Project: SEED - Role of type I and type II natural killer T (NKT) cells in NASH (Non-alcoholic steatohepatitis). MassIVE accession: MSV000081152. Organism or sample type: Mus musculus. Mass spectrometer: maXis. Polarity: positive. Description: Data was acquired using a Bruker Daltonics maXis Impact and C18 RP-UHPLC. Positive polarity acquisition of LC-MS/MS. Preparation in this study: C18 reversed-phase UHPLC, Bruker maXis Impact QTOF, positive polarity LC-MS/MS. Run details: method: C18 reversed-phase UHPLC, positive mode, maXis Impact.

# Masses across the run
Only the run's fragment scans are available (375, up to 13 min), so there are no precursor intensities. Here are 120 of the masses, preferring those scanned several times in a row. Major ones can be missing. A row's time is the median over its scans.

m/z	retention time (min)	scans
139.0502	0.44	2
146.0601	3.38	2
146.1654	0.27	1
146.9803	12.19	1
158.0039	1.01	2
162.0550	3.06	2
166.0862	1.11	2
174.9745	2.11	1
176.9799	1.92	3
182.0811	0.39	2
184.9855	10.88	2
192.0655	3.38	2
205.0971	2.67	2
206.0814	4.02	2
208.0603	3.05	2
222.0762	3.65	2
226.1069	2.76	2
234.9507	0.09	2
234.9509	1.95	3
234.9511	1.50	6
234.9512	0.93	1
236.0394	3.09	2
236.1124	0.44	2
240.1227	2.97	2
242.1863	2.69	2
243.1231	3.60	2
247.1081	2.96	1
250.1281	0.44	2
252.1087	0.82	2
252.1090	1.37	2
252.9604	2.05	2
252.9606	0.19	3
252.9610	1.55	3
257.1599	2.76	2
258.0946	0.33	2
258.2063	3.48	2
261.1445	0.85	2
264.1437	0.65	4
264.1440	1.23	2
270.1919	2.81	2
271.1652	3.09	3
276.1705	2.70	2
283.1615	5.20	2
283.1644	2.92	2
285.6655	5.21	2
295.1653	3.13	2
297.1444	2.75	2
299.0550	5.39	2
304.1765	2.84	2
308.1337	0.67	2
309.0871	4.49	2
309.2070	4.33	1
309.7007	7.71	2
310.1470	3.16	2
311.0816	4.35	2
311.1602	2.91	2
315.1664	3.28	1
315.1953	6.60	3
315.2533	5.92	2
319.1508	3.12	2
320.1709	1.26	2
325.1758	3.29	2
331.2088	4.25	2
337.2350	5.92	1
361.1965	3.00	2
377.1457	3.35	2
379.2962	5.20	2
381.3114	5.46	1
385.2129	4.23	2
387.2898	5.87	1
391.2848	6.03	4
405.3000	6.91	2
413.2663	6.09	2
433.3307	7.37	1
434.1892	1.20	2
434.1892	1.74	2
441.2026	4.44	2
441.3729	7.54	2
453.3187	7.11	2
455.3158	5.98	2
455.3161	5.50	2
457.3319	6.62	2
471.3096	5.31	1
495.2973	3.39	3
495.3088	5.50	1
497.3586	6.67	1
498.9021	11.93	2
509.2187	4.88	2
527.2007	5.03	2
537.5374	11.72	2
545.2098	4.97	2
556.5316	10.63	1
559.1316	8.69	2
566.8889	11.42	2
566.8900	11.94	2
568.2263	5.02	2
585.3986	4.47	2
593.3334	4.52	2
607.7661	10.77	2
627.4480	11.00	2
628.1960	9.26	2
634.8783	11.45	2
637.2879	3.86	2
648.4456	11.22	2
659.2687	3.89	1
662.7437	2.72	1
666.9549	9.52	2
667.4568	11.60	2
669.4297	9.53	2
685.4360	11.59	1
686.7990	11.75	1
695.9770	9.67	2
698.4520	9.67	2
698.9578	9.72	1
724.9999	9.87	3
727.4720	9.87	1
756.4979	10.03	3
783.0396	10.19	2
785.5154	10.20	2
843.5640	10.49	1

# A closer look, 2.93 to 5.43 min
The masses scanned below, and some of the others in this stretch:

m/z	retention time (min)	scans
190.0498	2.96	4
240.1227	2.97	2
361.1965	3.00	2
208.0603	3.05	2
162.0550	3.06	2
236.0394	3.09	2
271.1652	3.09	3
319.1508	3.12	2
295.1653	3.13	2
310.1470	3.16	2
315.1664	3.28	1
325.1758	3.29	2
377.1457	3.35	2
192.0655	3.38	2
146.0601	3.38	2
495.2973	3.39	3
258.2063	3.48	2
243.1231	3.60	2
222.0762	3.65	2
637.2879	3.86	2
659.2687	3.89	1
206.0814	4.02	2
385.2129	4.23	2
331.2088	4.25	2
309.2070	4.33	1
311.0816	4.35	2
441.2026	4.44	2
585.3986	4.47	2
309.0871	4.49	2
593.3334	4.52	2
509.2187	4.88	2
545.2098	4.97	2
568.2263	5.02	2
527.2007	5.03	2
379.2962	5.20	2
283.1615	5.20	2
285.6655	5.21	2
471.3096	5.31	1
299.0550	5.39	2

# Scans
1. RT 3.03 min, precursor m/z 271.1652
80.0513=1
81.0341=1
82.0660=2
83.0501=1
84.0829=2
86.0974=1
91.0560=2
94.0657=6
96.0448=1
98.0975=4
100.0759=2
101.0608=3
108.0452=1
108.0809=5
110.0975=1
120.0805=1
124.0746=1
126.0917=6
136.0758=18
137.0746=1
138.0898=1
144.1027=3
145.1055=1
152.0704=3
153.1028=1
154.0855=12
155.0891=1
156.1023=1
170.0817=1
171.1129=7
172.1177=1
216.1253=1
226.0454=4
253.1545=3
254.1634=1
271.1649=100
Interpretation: Likely formula C13H22N2O4 ([M+H]+, ion C13H23N2O4+). Estimated probability 0.77.
Ranked candidates for C13H22N2O4 [M+H]+: O=C(O)CCCCN=CCC=NCCCCC(=O)O (in silico), p=0.10 | not listed, p=0.90
Peaks: m/z 271.1649 C13H23N2O4+ precursor | m/z 253.1545 C13H21N2O3+ (loss of H2O) | m/z 171.1129 C8H15N2O2+ (loss of C5H8O2) | m/z 170.0817 C8H12NO3+ (loss of C5H11NO) | m/z 156.1023 C8H14NO2+ (loss of C5H9NO2) | m/z 153.1028 C8H13N2O+ (loss of C5H10O3) | m/z 152.0704 C8H10NO2+ (loss of C5H13NO2) | m/z 144.1027 C7H14NO2+ (loss of C6H9NO2) | m/z 136.0758 C8H10NO+ (loss of C5H13NO3) | m/z 126.0917 C7H12NO+ (loss of C6H11NO3) | m/z 120.0805 C8H10N+ (loss of C5H13NO4) | m/z 110.0975 C7H12N+ (loss of C6H11NO4) | m/z 108.0809 C7H10N+ (loss of C6H13NO4) | m/z 108.0452 C6H6NO+ (loss of C7H17NO3) | m/z 101.0608 C5H9O2+ (loss of C8H14N2O2) | m/z 100.0759 C5H10NO+ (loss of C8H13NO3) | m/z 98.0975 C6H12N+ (loss of C7H11NO4) | m/z 96.0448 C5H6NO+ (loss of C8H17NO3) | m/z 94.0657 C6H8N+ (loss of C7H15NO4) | m/z 86.0974 C5H12N+ (loss of C8H11NO4) | m/z 83.0501 C5H7O+ (loss of C8H16N2O3) | m/z 82.0660 C5H8N+ (loss of C8H15NO4) | m/z 81.0341 C5H5O+ (loss of C8H18N2O3)

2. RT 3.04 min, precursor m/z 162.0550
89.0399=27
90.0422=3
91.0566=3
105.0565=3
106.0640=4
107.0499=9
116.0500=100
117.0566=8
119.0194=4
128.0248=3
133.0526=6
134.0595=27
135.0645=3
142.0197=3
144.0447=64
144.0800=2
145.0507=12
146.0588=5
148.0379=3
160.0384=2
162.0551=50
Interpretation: Likely formula C9H7NO2 ([M+H]+, ion C9H8NO2+). A better scan would help confirm this. Estimated probability 0.93.
Ranked candidates for C9H7NO2 [M+H]+: 2,4-Quinolinediol, Oc1cc(O)c2ccccc2n1, p=0.19 | 2,8-Quinolinediol, O=c1ccc2cccc(O)c2[nH]1, p=0.05 | quinoline-2,6-diol, Oc1ccc2nc(O)ccc2c1, p=0.04 | 7-hydroxy-1H-quinolin-2-one, O=c1ccc2ccc(O)cc2[nH]1, p=0.03 | not listed, p=0.69
Peaks: m/z 162.0551 C9H8NO2+ precursor | m/z 144.0447 C9H6NO+ (loss of H2O) | m/z 134.0595 C8H8NO+ (loss of CO) | m/z 116.0500 C8H6N+ (loss of CH2O2) | m/z 107.0499 C7H7O+ (loss of C2HNO)

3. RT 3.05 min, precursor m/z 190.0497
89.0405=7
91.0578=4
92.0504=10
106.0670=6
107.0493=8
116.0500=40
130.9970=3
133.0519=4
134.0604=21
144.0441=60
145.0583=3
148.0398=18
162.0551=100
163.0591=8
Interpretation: [M+H]+ of C10H7NO3, probably Kynurenic acid, O=C(O)c1cc(=O)c2ccccc2[nH]1. Estimated probability 0.77. Class: Quinolines and derivatives.
Ranked candidates for C10H7NO3 [M+H]+: Kynurenic acid, O=C(O)c1cc(=O)c2ccccc2[nH]1, p=0.77 | 8-hydroxy-2-quinolinecarboxylic acid, O=C(O)c1ccc2cccc(O)c2n1, p=0.05 | not listed, p=0.18
Peaks: m/z 162.0551 C9H8NO2+ (loss of CO) | m/z 148.0398 C8H6NO2+ (loss of C2H2O) | m/z 144.0441 C9H6NO+ (loss of CH2O2) | m/z 134.0604 C8H8NO+ (loss of C2O2) | m/z 116.0500 C8H6N+ (loss of C2H2O3) | m/z 107.0493 C7H7O+ (loss of C3HNO2) | m/z 92.0504 C6H6N+ (loss of C4H2O3)

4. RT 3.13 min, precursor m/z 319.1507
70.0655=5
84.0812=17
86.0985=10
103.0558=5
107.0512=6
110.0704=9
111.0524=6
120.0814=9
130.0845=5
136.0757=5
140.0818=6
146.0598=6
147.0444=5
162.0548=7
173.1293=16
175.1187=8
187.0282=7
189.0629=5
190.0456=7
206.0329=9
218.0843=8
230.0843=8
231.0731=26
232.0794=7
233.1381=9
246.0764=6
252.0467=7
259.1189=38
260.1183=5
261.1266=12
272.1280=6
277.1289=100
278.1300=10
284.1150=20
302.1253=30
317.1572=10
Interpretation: Best ion formula, uncertain: C14H19N6O3+. A better scan would help confirm this.

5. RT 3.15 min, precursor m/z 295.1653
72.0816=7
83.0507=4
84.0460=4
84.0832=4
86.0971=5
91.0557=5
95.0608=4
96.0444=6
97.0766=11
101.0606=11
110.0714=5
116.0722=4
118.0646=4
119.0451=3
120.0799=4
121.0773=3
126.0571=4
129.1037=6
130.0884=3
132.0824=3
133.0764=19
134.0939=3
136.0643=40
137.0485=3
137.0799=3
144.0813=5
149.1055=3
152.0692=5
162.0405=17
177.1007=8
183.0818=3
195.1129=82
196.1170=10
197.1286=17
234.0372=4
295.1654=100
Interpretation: Best ion formula, uncertain: C15H23N2O4+. Estimated probability 0.80.
Peaks: m/z 295.1654 C15H23N2O4+ precursor | m/z 197.1286 C10H17N2O2+ (loss of C5H6O2) | m/z 195.1129 C10H15N2O2+ (loss of C5H8O2) | m/z 144.0813 C10H10N+ (loss of C5H13NO4) | m/z 136.0643 C7H8N2O+• | m/z 133.0764 C8H9N2+ (loss of C7H14O4) | m/z 118.0646 C8H8N+ (loss of C7H15NO4) | m/z 101.0606 C5H9O2+ (loss of C10H14N2O2) | m/z 97.0766 C5H9N2+ (loss of C10H14O4) | m/z 96.0444 C5H6NO+ (loss of C10H17NO3) | m/z 95.0608 C5H7N2+ | m/z 86.0971 C5H12N+ | m/z 72.0816 C4H10N+

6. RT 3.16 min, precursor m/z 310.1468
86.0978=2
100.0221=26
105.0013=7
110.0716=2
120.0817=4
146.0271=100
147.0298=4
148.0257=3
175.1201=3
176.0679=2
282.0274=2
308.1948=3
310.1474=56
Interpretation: Likely formula C16H23NO3S ([M+H]+, ion C16H24NO3S+). A better scan would help confirm this. Estimated probability 0.70.
Ranked candidates for C16H23NO3S [M+H]+: CCC(C)(C)c1ccc(OCC2NC(C(=O)O)CS2)cc1, p=0.21 | Cc1ccc(C(C)(C)C)c(OCC2NC(C(=O)O)CS2)c1, p=0.04 | not listed, p=0.75
Peaks: m/z 310.1474 C16H24NO3S+ precursor | m/z 146.0271 C5H8NO2S+ (loss of C11H16O) | m/z 105.0013 C3H5O2S+ | m/z 100.0221 C4H6NS+

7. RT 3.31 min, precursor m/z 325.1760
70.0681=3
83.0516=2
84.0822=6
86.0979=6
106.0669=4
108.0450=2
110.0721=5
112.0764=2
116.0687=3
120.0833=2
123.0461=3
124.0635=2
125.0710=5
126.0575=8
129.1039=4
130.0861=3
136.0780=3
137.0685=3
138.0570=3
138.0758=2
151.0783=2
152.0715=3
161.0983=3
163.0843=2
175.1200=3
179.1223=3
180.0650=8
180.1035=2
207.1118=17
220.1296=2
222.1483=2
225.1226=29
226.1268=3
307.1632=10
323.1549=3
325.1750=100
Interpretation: Likely formula C16H24N2O5 ([M+H]+, ion C16H25N2O5+).

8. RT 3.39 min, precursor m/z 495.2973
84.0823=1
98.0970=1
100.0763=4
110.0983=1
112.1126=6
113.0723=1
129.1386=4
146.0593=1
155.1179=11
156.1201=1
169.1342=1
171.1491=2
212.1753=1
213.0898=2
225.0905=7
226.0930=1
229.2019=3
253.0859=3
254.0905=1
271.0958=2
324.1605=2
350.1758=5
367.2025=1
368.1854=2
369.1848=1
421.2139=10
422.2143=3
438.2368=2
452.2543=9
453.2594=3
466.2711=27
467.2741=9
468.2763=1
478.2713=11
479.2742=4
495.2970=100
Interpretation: Likely formula C28H38N4O4 ([M+H]+, ion C28H39N4O4+). Estimated probability 0.77.
Ranked candidates for C28H38N4O4 [M+H]+: O=C1CC2NCCCNCCCCN(CCCN1)C(=O)CCc1ccc(O)c(c1)Oc1ccc2cc1 (in silico), p=0.17 | not listed, p=0.83
Peaks: m/z 495.2970 C28H39N4O4+ precursor | m/z 478.2713 C28H36N3O4+ (loss of NH3) | m/z 466.2711 C27H36N3O4+ (loss of CH3N) | m/z 452.2543 C26H34N3O4+ (loss of C2H5N) | m/z 421.2139 C25H29N2O4+ (loss of C3H10N2) | m/z 369.1848 C26H25O2+ | m/z 368.1854 C22H26NO4+ (loss of C6H13N3) | m/z 367.2025 C22H27N2O3+ (loss of C6H12N2O) | m/z 350.1758 C22H24NO3+ (loss of C6H15N3O) | m/z 324.1605 C20H22NO3+ (loss of C8H17N3O) | m/z 253.0859 C16H13O3+ | m/z 229.2019 C11H25N4O+ | m/z 225.0905 C15H13O2+ | m/z 212.1753 C11H22N3O+ | m/z 171.1491 C9H19N2O+ | m/z 169.1342 C9H17N2O+ | m/z 155.1179 C8H15N2O+ | m/z 129.1386 C7H17N2+ | m/z 112.1126 C7H14N+ | m/z 100.0763 C5H10NO+ | m/z 98.0970 C6H12N+

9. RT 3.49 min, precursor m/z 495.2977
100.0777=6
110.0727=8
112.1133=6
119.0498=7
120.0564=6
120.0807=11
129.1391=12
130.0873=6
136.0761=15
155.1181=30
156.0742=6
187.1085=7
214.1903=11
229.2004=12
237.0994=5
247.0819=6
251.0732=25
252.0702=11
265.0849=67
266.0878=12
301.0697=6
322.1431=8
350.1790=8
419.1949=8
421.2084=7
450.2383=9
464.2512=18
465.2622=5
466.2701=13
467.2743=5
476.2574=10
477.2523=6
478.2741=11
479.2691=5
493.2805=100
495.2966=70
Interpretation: Best ion formula, uncertain: C28H39N4O4+. A better scan would help confirm this.

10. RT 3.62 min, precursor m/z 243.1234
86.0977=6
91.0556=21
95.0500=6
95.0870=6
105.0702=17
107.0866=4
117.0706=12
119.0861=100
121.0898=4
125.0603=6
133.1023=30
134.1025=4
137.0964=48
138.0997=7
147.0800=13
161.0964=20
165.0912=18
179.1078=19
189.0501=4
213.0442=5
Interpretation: Likely formula C12H18O5 ([M+H]+, ion C12H19O5+). Estimated probability 0.86.
Peaks: m/z 179.1078 C11H15O2+ (loss of CH2O2 + H2O) | m/z 165.0912 C10H13O2+ (loss of C2H6O3) | m/z 161.0964 C11H13O+ | m/z 147.0800 C10H11O+ | m/z 137.0964 C9H13O+ (loss of C3H6O4) | m/z 133.1023 C10H13+ (loss of C2H6O5) | m/z 125.0603 C7H9O2+ (loss of C5H10O3) | m/z 119.0861 C9H11+ (loss of C3H8O5) | m/z 117.0706 C9H9+ | m/z 107.0866 C8H11+ (loss of C4H8O5) | m/z 105.0702 C8H9+ (loss of C4H10O5) | m/z 95.0500 C6H7O+ (loss of C6H12O4)

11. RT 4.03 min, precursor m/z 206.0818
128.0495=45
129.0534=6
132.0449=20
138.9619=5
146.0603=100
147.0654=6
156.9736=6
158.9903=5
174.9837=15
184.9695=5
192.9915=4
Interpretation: Tentatively Methyl oxindole-3-acetate, COC(=O)CC1C(=O)Nc2ccccc21 (C11H11NO3, [M+H]+). Estimated probability 0.69. Class: Indoles and derivatives.
Ranked candidates for C11H11NO3 [M+H]+: Methyl oxindole-3-acetate, COC(=O)CC1C(=O)Nc2ccccc21, p=0.69 | 2-(4-oxo-2,3-dihydro-1H-quinolin-2-yl)acetic acid, O=C(O)CC1CC(=O)c2ccccc2N1, p=0.04 | not listed, p=0.27
Peaks: m/z 146.0603 C9H8NO+ (loss of C2H4O2) | m/z 132.0449 C8H6NO+ (loss of C3H6O2) | m/z 128.0495 C9H6N+ (loss of C2H6O3)

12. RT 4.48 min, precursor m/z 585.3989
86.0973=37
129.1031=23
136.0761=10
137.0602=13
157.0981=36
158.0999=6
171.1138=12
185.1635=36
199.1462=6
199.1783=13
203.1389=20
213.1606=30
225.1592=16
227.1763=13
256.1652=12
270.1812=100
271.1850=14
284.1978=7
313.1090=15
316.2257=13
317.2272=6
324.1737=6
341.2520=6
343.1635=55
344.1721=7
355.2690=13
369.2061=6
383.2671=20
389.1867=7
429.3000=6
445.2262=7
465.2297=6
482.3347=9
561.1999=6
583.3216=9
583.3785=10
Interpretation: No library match. No formula scored well. Fragments with one fitting formula: 137.0602 C8H9O2+, 136.0761 C8H10NO+.

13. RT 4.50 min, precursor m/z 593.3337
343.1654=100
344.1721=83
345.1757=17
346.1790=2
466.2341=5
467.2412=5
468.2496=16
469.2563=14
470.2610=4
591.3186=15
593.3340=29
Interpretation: Likely formula C33H44N4O6 ([M+H]+, ion C33H45N4O6+). Estimated probability 0.88.
Ranked candidates for C33H44N4O6 [M+H]+: CCC1=C(C)C(=O)NC1CC1=NC(=Cc2[nH]c(CC3NC(=O)C(CC)C3C)c(C)c2CCC(=O)O)C(CCC(=O)O)=C1C (in silico), p=0.12 | CCC=C(C)C(Cc1[nH]c(C=C2N=C(CC3NC(=O)C(C)=C3CC)C(C)=C2CCC(=O)O)c(CCC(=O)O)c1C)NC=O, p=0.04 | not listed, p=0.84
Peaks: m/z 593.3340 C33H45N4O6+ precursor | m/z 469.2563 C26H35N3O5+• | m/z 468.2496 C26H34N3O5+ (loss of C7H11NO) | m/z 466.2341 C26H32N3O5+ (loss of C7H13NO) | m/z 343.1654 C19H23N2O4+

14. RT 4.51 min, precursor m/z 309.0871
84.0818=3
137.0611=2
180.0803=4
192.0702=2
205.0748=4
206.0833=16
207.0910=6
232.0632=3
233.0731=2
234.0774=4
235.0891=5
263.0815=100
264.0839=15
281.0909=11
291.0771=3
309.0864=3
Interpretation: Best ion formula, uncertain: C17H13N2O4+. The call may need more than this one scan. Estimated probability 0.83.
Ranked candidates for C17H12N2O4 [M+H]+: Flazin, O=C(O)c1cc2c([nH]c3ccccc32)c(-c2ccc(CO)o2)n1, p=0.31 | Chaetominedione, O=c1[nH]c(=O)c(-c2ccc(CO)o2)c2[nH]c3ccccc3cc1-2, p=0.06 | O=C(O)CN1C(=O)c2ccccc2N2C(=O)c3ccccc3C12, p=0.03 | not listed, p=0.60
Peaks: m/z 309.0864 C17H13N2O4+ precursor | m/z 263.0815 C16H11N2O2+ (loss of CH2O2) | m/z 206.0833 C14H10N2+• | m/z 180.0803 C13H10N+ (loss of C4H3NO4)

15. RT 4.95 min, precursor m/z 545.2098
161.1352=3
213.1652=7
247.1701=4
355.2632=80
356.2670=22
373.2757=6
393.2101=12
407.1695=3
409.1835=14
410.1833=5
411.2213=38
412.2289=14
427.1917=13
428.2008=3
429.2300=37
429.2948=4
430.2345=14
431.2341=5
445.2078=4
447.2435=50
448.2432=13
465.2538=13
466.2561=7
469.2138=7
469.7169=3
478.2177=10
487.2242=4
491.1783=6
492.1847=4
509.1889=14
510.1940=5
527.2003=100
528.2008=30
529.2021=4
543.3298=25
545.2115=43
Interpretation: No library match. Formula candidates: C23H37N4O7S2+ 0.17. Precursor loses H2O to 527.2003, 2 H2O to 509.1889, SO3 to 465.2538.

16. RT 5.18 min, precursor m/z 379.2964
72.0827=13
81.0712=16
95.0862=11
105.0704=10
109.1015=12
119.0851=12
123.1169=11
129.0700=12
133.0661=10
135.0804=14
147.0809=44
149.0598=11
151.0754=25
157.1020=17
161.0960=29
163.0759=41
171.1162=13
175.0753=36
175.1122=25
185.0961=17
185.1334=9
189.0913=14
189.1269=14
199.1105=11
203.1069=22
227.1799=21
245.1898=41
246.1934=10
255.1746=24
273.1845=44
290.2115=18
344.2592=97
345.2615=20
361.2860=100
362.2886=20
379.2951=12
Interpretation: Likely formula C22H38N2O3 ([M+H]+, ion C22H39N2O3+). Estimated probability 0.77.
Peaks: m/z 379.2951 C22H39N2O3+ precursor | m/z 361.2860 C22H37N2O2+ (loss of H2O) | m/z 344.2592 C22H34NO2+ (loss of H2O + NH3) | m/z 290.2115 C18H28NO2+ (loss of C4H11NO) | m/z 245.1898 C17H25O+ (loss of C5H14N2O2) | m/z 203.1069 C13H15O2+ | m/z 189.1269 C13H17O+ (loss of C9H22N2O2) | m/z 189.0913 C12H13O2+ | m/z 185.1334 C14H17+ | m/z 185.0961 C13H13O+ | m/z 175.1122 C12H15O+ | m/z 175.0753 C11H11O2+ | m/z 171.1162 C13H15+ | m/z 163.0759 C10H11O2+ | m/z 161.0960 C11H13O+ | m/z 157.1020 C12H13+ | m/z 151.0754 C9H11O2+ | m/z 149.0598 C9H9O2+ | m/z 147.0809 C10H11O+ | m/z 135.0804 C9H11O+ | m/z 129.0700 C10H9+ | m/z 123.1169 C9H15+ | m/z 119.0851 C9H11+ | m/z 109.1015 C8H13+ | m/z 105.0704 C8H9+ | m/z 95.0862 C7H11+

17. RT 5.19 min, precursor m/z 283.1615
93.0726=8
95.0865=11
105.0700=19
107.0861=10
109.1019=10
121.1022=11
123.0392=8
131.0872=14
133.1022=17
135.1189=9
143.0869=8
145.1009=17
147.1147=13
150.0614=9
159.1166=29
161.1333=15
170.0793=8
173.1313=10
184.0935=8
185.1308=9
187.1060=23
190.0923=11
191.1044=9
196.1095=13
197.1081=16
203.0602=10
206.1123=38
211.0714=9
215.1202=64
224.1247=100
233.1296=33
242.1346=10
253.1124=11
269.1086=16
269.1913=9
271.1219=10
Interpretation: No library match. No formula scored well.

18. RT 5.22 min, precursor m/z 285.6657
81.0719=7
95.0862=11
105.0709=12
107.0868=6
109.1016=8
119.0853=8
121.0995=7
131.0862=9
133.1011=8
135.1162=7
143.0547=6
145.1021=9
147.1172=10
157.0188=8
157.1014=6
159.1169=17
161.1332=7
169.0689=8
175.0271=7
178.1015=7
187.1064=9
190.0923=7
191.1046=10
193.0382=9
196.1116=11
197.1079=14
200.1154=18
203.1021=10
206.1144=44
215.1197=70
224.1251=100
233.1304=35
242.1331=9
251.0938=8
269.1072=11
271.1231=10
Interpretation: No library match. No formula scored well.

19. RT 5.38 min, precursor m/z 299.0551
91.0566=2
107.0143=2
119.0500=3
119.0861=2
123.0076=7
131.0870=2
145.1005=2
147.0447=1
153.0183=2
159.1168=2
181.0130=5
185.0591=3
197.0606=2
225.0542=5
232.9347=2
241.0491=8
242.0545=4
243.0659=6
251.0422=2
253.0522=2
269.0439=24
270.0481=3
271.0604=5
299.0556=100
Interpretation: The ion is C16H11O6+. Estimated probability 1.00.
Peaks: m/z 299.0556 C16H11O6+ precursor | m/z 271.0604 C15H11O5+ (loss of CO) | m/z 243.0659 C14H11O4+ (loss of C2O2) | m/z 241.0491 C14H9O4+ (loss of C2H2O2) | m/z 225.0542 C14H9O3+ (loss of C2H2O3) | m/z 197.0606 C13H9O2+ (loss of C3H2O4) | m/z 185.0591 C12H9O2+ (loss of C4H2O4) | m/z 181.0130 C8H5O5+ (loss of C8H6O) | m/z 153.0183 C7H5O4+ (loss of C9H6O2) | m/z 147.0447 C9H7O2+ (loss of C7H4O4) | m/z 119.0500 C8H7O+ (loss of C8H4O5)

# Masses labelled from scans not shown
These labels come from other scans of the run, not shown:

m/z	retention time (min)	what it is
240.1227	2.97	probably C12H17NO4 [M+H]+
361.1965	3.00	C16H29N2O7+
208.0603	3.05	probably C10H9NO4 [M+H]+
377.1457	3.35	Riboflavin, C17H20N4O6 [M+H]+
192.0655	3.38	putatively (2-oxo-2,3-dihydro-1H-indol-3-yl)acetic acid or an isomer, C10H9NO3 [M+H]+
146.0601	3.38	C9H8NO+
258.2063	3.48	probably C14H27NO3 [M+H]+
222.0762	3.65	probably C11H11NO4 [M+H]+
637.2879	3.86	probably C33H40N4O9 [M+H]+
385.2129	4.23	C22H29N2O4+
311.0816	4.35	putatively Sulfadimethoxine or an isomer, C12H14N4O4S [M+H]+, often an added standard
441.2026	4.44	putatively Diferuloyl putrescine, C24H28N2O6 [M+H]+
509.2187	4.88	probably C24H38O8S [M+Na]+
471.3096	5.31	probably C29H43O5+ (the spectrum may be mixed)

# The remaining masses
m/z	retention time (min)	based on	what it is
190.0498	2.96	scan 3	likely Kynurenic acid, C10H7NO3 [M+H]+
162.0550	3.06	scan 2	probably C9H7NO2 [M+H]+
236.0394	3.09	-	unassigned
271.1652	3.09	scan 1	probably C13H22N2O4 [M+H]+
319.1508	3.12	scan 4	tentatively C14H19N6O3+
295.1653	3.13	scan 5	tentatively C15H23N2O4+
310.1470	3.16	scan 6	probably C16H23NO3S [M+H]+
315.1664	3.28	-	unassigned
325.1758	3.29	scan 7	probably C16H24N2O5 [M+H]+
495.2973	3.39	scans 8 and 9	probably C28H38N4O4 [M+H]+
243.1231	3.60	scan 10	probably C12H18O5 [M+H]+
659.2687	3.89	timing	probably [M+Na]+ of the molecule that gives 637.2879 (C33H40N4O9)
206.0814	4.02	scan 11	tentatively Methyl oxindole-3-acetate, C11H11NO3 [M+H]+
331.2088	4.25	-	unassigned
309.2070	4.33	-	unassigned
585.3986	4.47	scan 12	unassigned
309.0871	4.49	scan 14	tentatively C17H13N2O4+
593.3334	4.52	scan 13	probably C33H44N4O6 [M+H]+
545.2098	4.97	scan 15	unassigned
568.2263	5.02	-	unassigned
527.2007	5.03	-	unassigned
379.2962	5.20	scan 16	probably C22H38N2O3 [M+H]+
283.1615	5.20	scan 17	unassigned
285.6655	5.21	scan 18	unassigned
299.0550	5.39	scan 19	C16H11O6+

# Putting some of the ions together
- At 3.86 min, 2 masses probably come from one molecule, C33H40N4O9: 637.2879 [M+H]+ and 659.2687 [M+Na]+.